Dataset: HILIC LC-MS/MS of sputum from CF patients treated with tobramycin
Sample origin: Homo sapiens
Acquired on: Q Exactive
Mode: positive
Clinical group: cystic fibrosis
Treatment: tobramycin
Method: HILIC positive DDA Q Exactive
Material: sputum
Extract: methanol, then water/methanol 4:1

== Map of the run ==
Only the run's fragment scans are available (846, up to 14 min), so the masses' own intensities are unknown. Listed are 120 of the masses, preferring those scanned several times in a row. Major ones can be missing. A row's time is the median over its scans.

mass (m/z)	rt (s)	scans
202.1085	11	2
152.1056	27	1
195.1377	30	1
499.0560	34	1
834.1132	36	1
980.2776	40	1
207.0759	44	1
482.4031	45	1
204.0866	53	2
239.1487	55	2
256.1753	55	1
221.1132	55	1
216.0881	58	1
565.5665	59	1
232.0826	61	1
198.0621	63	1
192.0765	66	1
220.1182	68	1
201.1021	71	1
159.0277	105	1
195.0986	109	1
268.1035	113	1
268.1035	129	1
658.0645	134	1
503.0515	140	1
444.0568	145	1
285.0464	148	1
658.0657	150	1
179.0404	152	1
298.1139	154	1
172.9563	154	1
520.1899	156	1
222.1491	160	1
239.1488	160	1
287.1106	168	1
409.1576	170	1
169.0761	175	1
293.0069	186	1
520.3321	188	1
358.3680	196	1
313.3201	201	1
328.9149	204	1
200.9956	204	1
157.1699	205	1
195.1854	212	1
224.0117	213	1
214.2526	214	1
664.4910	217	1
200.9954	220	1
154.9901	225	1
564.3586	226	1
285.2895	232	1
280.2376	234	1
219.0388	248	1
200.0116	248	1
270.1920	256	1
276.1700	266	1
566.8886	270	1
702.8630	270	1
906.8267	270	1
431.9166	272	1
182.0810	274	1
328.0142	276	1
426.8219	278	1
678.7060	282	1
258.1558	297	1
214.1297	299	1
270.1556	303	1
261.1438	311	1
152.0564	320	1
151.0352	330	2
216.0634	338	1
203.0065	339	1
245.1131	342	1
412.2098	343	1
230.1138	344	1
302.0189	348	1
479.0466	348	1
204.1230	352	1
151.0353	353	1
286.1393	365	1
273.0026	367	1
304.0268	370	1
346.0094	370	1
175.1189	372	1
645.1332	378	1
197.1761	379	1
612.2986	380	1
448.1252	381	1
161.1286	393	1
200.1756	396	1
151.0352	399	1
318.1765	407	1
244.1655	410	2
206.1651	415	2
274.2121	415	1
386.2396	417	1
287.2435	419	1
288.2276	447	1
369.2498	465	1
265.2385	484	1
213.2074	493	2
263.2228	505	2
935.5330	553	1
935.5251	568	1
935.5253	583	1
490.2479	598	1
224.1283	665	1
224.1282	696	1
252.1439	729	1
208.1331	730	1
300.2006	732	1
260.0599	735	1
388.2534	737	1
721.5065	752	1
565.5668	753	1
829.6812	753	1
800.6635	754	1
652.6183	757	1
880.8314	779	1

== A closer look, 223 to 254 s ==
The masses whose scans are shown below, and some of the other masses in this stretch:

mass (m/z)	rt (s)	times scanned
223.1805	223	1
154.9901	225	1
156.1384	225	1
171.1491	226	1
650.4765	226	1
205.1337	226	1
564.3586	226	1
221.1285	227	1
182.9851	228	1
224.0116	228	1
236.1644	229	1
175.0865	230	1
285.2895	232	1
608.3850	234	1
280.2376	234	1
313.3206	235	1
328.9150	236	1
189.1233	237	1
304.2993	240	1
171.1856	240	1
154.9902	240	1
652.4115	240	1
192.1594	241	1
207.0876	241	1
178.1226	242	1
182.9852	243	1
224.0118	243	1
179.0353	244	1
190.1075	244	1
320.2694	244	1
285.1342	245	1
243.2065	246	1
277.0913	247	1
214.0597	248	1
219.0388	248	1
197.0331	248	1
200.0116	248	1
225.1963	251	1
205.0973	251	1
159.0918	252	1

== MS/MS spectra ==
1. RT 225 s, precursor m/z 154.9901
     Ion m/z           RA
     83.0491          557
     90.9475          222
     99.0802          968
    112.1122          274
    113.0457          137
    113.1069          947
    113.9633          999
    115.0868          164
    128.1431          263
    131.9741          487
Probably not a sample metabolite as such: iron adduct ion, FeC4H7N2O+. A better scan would help confirm this.

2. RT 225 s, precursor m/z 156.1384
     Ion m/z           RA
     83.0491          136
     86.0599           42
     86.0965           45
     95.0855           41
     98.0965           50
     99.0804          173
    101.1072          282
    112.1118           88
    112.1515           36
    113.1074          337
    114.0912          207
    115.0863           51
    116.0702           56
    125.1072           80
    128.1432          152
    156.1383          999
Likely formula C9H17NO ([M+H]+, ion C9H18NO+).
Chance of each structure for C9H17NO [M+H]+: 3-methyl-N-(2-methylpropyl)but-2-enamide, CC(C)=CC(=O)NCC(C)C, p=24%; 1-methyl-N-(2-methylpropyl)cyclopropane-1-carboxamide, CC(C)CNC(=O)C1(C)CC1, p=3%; other, p=73%
Assigned peaks: 83.0491: C5H7O+; 86.0599: C4H8NO+; 86.0965: C5H12N+; 95.0855: C7H11+; 98.0965: C6H12N+; 99.0804: C6H11O+; 112.1118: C7H14N+; 114.0912: C6H12NO+; 128.1432: C8H18N+; 156.1383: C9H18NO+ precursor

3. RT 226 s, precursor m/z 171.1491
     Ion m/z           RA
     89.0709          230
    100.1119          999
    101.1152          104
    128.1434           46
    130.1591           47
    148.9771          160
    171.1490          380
Likely formula C9H18N2O ([M+H]+, ion C9H19N2O+).
Chance of each structure for C9H18N2O [M+H]+: 2-amino-N-cyclohexylpropanamide, CC(N)C(=O)NC1CCCCC1, p=12%; 1-Cyclohexyl-3-ethylurea, CCNC(=O)NC1CCCCC1, p=11%; other, p=77%
Assigned peaks: 89.0709: C3H9N2O+; 100.1119: C6H14N+; 128.1434: C8H18N+; 171.1490: C9H19N2O+ precursor

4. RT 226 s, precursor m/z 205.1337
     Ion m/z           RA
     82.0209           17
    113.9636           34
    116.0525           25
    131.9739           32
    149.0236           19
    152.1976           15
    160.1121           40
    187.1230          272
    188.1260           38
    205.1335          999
Likely formula C12H16N2O ([M+H]+, ion C12H17N2O+). A better scan would help confirm this.
Assigned peaks: 160.1121: C11H14N+; 187.1230: C12H15N2+; 205.1335: C12H17N2O+ precursor

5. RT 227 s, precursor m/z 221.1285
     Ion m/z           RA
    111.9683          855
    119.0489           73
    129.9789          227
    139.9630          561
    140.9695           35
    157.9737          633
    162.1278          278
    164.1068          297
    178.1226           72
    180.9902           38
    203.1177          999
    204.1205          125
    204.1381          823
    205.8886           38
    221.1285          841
Likely formula C12H16N2O2 ([M+H]+, ion C12H17N2O2+). Much of the strong signal is not assigned to this ion.

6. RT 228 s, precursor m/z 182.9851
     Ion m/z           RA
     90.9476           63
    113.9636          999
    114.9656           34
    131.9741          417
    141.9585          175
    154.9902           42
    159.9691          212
Likely inorganic or metal-containing ion.

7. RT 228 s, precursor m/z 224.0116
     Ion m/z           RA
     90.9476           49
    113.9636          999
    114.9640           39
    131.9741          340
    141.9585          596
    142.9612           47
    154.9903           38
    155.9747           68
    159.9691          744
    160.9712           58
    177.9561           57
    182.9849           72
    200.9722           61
Likely inorganic or metal-containing ion.

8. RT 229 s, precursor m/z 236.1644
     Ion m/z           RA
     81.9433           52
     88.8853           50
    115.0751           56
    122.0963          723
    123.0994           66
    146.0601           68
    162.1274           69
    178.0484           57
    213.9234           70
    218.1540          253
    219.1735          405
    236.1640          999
Likely formula C14H21NO2 ([M+H]+, ion C14H22NO2+).
Assigned peaks: 115.0751: C6H11O2+; 122.0963: C8H12N+; 162.1274: C11H16N+; 218.1540: C14H20NO+; 236.1640: C14H22NO2+ precursor

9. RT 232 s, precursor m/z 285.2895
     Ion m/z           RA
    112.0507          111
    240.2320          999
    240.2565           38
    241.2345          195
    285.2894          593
[M+H]+ of C17H36N2O; probably N-[3-(Dimethylamino)propyl]dodecanamide, CCCCCCCCCCCC(=O)NCCCN(C)C or a near isomer. Likely class: Fatty Acyls.
Assigned peaks: 240.2320: C15H30NO+; 285.2894: C17H37N2O+ precursor

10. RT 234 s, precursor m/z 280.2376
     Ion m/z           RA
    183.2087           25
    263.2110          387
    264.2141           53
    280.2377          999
Best ion formula, uncertain: C16H30N3O+.
Assigned peaks: 263.2110: C16H27N2O+; 280.2377: C16H30N3O+ precursor

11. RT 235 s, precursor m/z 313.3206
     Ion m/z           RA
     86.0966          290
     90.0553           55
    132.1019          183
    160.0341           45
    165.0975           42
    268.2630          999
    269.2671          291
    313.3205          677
Ion formula C19H41N2O+; adduct and structure open. A better scan would help confirm this.
Chance of each structure for C19H40N2O [M+H]+: N-[2-(dimethylamino)ethyl]pentadecanamide, CCCCCCCCCCCCCCC(=O)NCCN(C)C, p=19%; N-[3-(dimethylamino)propyl]tetradecanamide, CCCCCCCCCCCCCC(=O)NCCCN(C)C, p=8%; N-[2-(dimethylamino)ethyl]-N-methyltetradecanamide, CCCCCCCCCCCCCC(=O)N(C)CCN(C)C, p=8%; N-[3-(dimethylamino)propyl]-2-hexyloctanamide, CCCCCCC(CCCCCC)C(=O)NCCCN(C)C, p=3%; other, p=62%
Assigned peaks: 86.0966: C5H12N+; 268.2630: C17H34NO+; 313.3205: C19H41N2O+ precursor

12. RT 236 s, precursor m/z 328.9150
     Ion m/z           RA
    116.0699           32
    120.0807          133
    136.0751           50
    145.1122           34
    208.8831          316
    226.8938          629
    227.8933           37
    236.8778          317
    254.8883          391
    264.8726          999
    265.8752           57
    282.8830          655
Likely inorganic or metal-containing ion.

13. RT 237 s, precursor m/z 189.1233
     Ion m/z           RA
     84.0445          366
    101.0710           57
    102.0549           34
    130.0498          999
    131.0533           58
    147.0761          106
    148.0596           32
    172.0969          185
Likely formula C8H16N2O3 ([M+H]+, ion C8H17N2O3+). Likely class: Carboxylic acids and derivatives.
Chance of each structure for C8H16N2O3 [M+H]+: propan-2-yl (2S)-2,5-diamino-5-oxopentanoate, CC(C)OC(=O)C(N)CCC(N)=O, p=17%; other, p=83%
Assigned peaks: 84.0445: C4H6NO+; 101.0710: C4H9N2O+; 130.0498: C5H8NO3+; 147.0761: C5H11N2O3+; 172.0969: C8H14NO3+

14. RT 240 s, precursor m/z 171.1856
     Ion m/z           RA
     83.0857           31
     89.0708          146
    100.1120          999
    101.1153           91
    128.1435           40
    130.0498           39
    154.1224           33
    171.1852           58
Likely formula C10H22N2 ([M+H]+, ion C10H23N2+).
Assigned peaks: 100.1120: C6H14N+; 128.1435: C8H18N+; 171.1852: C10H23N2+ precursor

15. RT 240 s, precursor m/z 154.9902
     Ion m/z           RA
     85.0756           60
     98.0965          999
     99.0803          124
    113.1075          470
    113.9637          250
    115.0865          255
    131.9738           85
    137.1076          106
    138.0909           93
Likely inorganic or metal-containing ion. A better scan would help confirm this.

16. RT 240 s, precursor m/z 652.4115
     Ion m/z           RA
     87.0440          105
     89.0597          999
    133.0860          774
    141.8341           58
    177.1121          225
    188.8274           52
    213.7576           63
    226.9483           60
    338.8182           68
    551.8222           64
Likely HO-PEG14-OH, OCCOCCOCCOCCOCCOCCOCCOCCOCCOCCOCCOCCOCCOCCO (C28H58O15, [M+NH4]+). Likely class: Organooxygen compounds.
Chance of each structure for C28H58O15 [M+NH4]+: HO-PEG14-OH, OCCOCCOCCOCCOCCOCCOCCOCCOCCOCCOCCOCCOCCOCCO, p=84%; other, p=16%
Assigned peaks: 87.0440: C4H7O2+; 89.0597: C4H9O2+ from *CCOCCO; 133.0860: C6H13O3+ from *CCOCCOCCO; 177.1121: C8H17O4+ from *CCOCCOCCOCCO

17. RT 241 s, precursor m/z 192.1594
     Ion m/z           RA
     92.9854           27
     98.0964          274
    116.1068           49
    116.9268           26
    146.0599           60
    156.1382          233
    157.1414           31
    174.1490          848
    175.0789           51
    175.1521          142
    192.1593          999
Likely Triisopropanolamine, CC(O)CN(CC(C)O)CC(C)O (C9H21NO3, [M+H]+). Likely class: Organonitrogen compounds.
Chance of each structure for C9H21NO3 [M+H]+: Triisopropanolamine, CC(O)CN(CC(C)O)CC(C)O, p=84%; other, p=16%
Assigned peaks: 98.0964: C6H12N+; 116.1068: C6H14NO+; 156.1382: C9H18NO+; 174.1490: C9H20NO2+; 192.1593: C9H22NO3+ precursor

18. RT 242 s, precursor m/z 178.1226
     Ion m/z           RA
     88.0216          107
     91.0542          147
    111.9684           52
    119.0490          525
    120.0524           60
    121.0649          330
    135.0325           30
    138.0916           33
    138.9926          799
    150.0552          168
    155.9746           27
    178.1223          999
Best ion formula, uncertain: C11H16NO+.

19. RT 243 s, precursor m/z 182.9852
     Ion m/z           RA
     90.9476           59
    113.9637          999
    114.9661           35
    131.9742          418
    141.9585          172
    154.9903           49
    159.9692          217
Likely inorganic or metal-containing ion.

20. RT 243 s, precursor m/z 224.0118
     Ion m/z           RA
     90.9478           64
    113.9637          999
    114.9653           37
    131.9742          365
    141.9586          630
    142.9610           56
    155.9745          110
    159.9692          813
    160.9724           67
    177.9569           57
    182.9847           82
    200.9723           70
Likely inorganic or metal-containing ion.

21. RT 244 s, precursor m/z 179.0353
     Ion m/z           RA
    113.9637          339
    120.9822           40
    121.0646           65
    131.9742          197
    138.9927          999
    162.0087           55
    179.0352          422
Probably not a sample metabolite as such: iron adduct ion, FeC3H13N3O2+.

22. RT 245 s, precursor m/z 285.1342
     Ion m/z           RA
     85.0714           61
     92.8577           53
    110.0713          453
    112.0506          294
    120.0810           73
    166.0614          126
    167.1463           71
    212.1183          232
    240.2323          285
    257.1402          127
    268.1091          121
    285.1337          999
[M+H]+ of C15H16N4O2; a weak lead is CYCLO(-HIS-PHE), O=C1NC(Cc2cnc[nH]2)C(=O)NC1Cc1ccccc1 or something close to it. A better scan would help confirm this.
Assigned peaks: 110.0713: C5H8N3+; 112.0506: C4H6N3O+; 120.0810: C8H10N+; 166.0614: C7H8N3O2+; 212.1183: C13H14N3+; 257.1402: C14H17N4O+; 268.1091: C15H14N3O2+; 285.1337: C15H17N4O2+ precursor

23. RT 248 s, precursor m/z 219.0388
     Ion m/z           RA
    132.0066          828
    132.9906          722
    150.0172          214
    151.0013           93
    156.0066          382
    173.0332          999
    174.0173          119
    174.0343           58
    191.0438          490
Mass differences fit CO to 191.0438, CH3NO to 174.0173, CH2O2 to 173.0332.

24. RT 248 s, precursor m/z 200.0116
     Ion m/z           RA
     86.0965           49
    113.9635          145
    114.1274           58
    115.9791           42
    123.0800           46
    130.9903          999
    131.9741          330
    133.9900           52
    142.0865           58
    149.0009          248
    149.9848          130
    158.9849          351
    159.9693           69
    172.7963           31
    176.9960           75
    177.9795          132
Probably not a sample metabolite as such: iron adduct ion, FeC5H10N3O2+.

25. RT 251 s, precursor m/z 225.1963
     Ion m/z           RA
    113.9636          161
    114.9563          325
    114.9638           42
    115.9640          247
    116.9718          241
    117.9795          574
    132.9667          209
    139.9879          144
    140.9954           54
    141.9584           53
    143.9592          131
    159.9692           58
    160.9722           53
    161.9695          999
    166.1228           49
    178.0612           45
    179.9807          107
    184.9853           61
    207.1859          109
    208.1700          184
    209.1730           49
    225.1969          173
Ion formula C13H25N2O+; adduct and structure open. This ion alone may not settle the call. Much of the strong signal is not assigned to this ion.

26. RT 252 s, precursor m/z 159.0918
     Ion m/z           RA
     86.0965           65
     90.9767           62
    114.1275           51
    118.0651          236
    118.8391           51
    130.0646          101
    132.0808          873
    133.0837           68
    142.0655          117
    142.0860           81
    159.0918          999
Likely formula C10H10N2 ([M+H]+, ion C10H11N2+).
Chance of each structure for C10H10N2 [M+H]+: 1,2,3,4-tetrahydropyrrolo[2,3-b]indole, c1ccc2c3c([nH]c2c1)NCC3, p=14%; other, p=86%
Assigned peaks: 118.0651: C8H8N+; 130.0646: C9H8N+; 132.0808: C9H10N+; 142.0655: C10H8N+; 159.0918: C10H11N2+ precursor

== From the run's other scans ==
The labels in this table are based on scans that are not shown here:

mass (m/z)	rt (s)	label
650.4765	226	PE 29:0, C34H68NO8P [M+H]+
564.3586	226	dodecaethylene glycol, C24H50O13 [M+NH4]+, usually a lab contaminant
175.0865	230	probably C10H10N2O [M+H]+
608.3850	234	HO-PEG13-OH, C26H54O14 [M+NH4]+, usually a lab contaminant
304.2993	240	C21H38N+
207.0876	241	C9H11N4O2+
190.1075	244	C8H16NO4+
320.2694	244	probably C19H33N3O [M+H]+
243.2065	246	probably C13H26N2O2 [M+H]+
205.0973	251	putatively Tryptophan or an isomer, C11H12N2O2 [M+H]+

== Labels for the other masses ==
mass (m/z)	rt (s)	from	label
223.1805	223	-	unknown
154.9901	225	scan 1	probably an iron adduct ion
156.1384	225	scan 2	probably C9H17NO [M+H]+
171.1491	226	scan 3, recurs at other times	probably C9H18N2O [M+H]+ (perhaps background, or a peak's tail)
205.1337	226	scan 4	probably C12H16N2O [M+H]+
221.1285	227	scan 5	probably C12H16N2O2 [M+H]+ (the spectrum may be mixed)
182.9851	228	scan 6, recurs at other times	probably an inorganic or metal-containing ion (perhaps background, or a peak's tail)
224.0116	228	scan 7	probably an inorganic or metal-containing ion
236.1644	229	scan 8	probably C14H21NO2 [M+H]+
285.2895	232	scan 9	likely N-[3-(Dimethylamino)propyl]dodecanamide or an isomer, C17H36N2O [M+H]+, usually a lab contaminant
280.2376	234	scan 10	tentatively C16H30N3O+
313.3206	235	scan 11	probably C19H41N2O+
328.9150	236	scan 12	probably an inorganic or metal-containing ion
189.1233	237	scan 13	probably C8H16N2O3 [M+H]+
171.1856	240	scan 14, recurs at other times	probably C10H22N2 [M+H]+ (perhaps background, or a peak's tail)
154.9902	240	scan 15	probably an inorganic or metal-containing ion
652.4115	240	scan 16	likely HO-PEG14-OH, C28H58O15 [M+NH4]+, usually a lab contaminant
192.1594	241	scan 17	likely Triisopropanolamine, C9H21NO3 [M+H]+, usually a lab contaminant
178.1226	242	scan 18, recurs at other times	tentatively C11H16NO+ (perhaps background, or a peak's tail)
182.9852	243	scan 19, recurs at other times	probably an inorganic or metal-containing ion (perhaps background, or a peak's tail)
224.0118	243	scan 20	probably an inorganic or metal-containing ion
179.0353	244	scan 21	probably an iron adduct ion
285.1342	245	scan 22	tentatively CYCLO(-HIS-PHE) or an isomer, C15H16N4O2 [M+H]+
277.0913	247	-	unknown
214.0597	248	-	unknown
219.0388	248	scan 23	unknown
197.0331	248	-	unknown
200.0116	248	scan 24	probably an iron adduct ion
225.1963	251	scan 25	probably C13H25N2O+ (the spectrum may be mixed)
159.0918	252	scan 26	probably C10H10N2 [M+H]+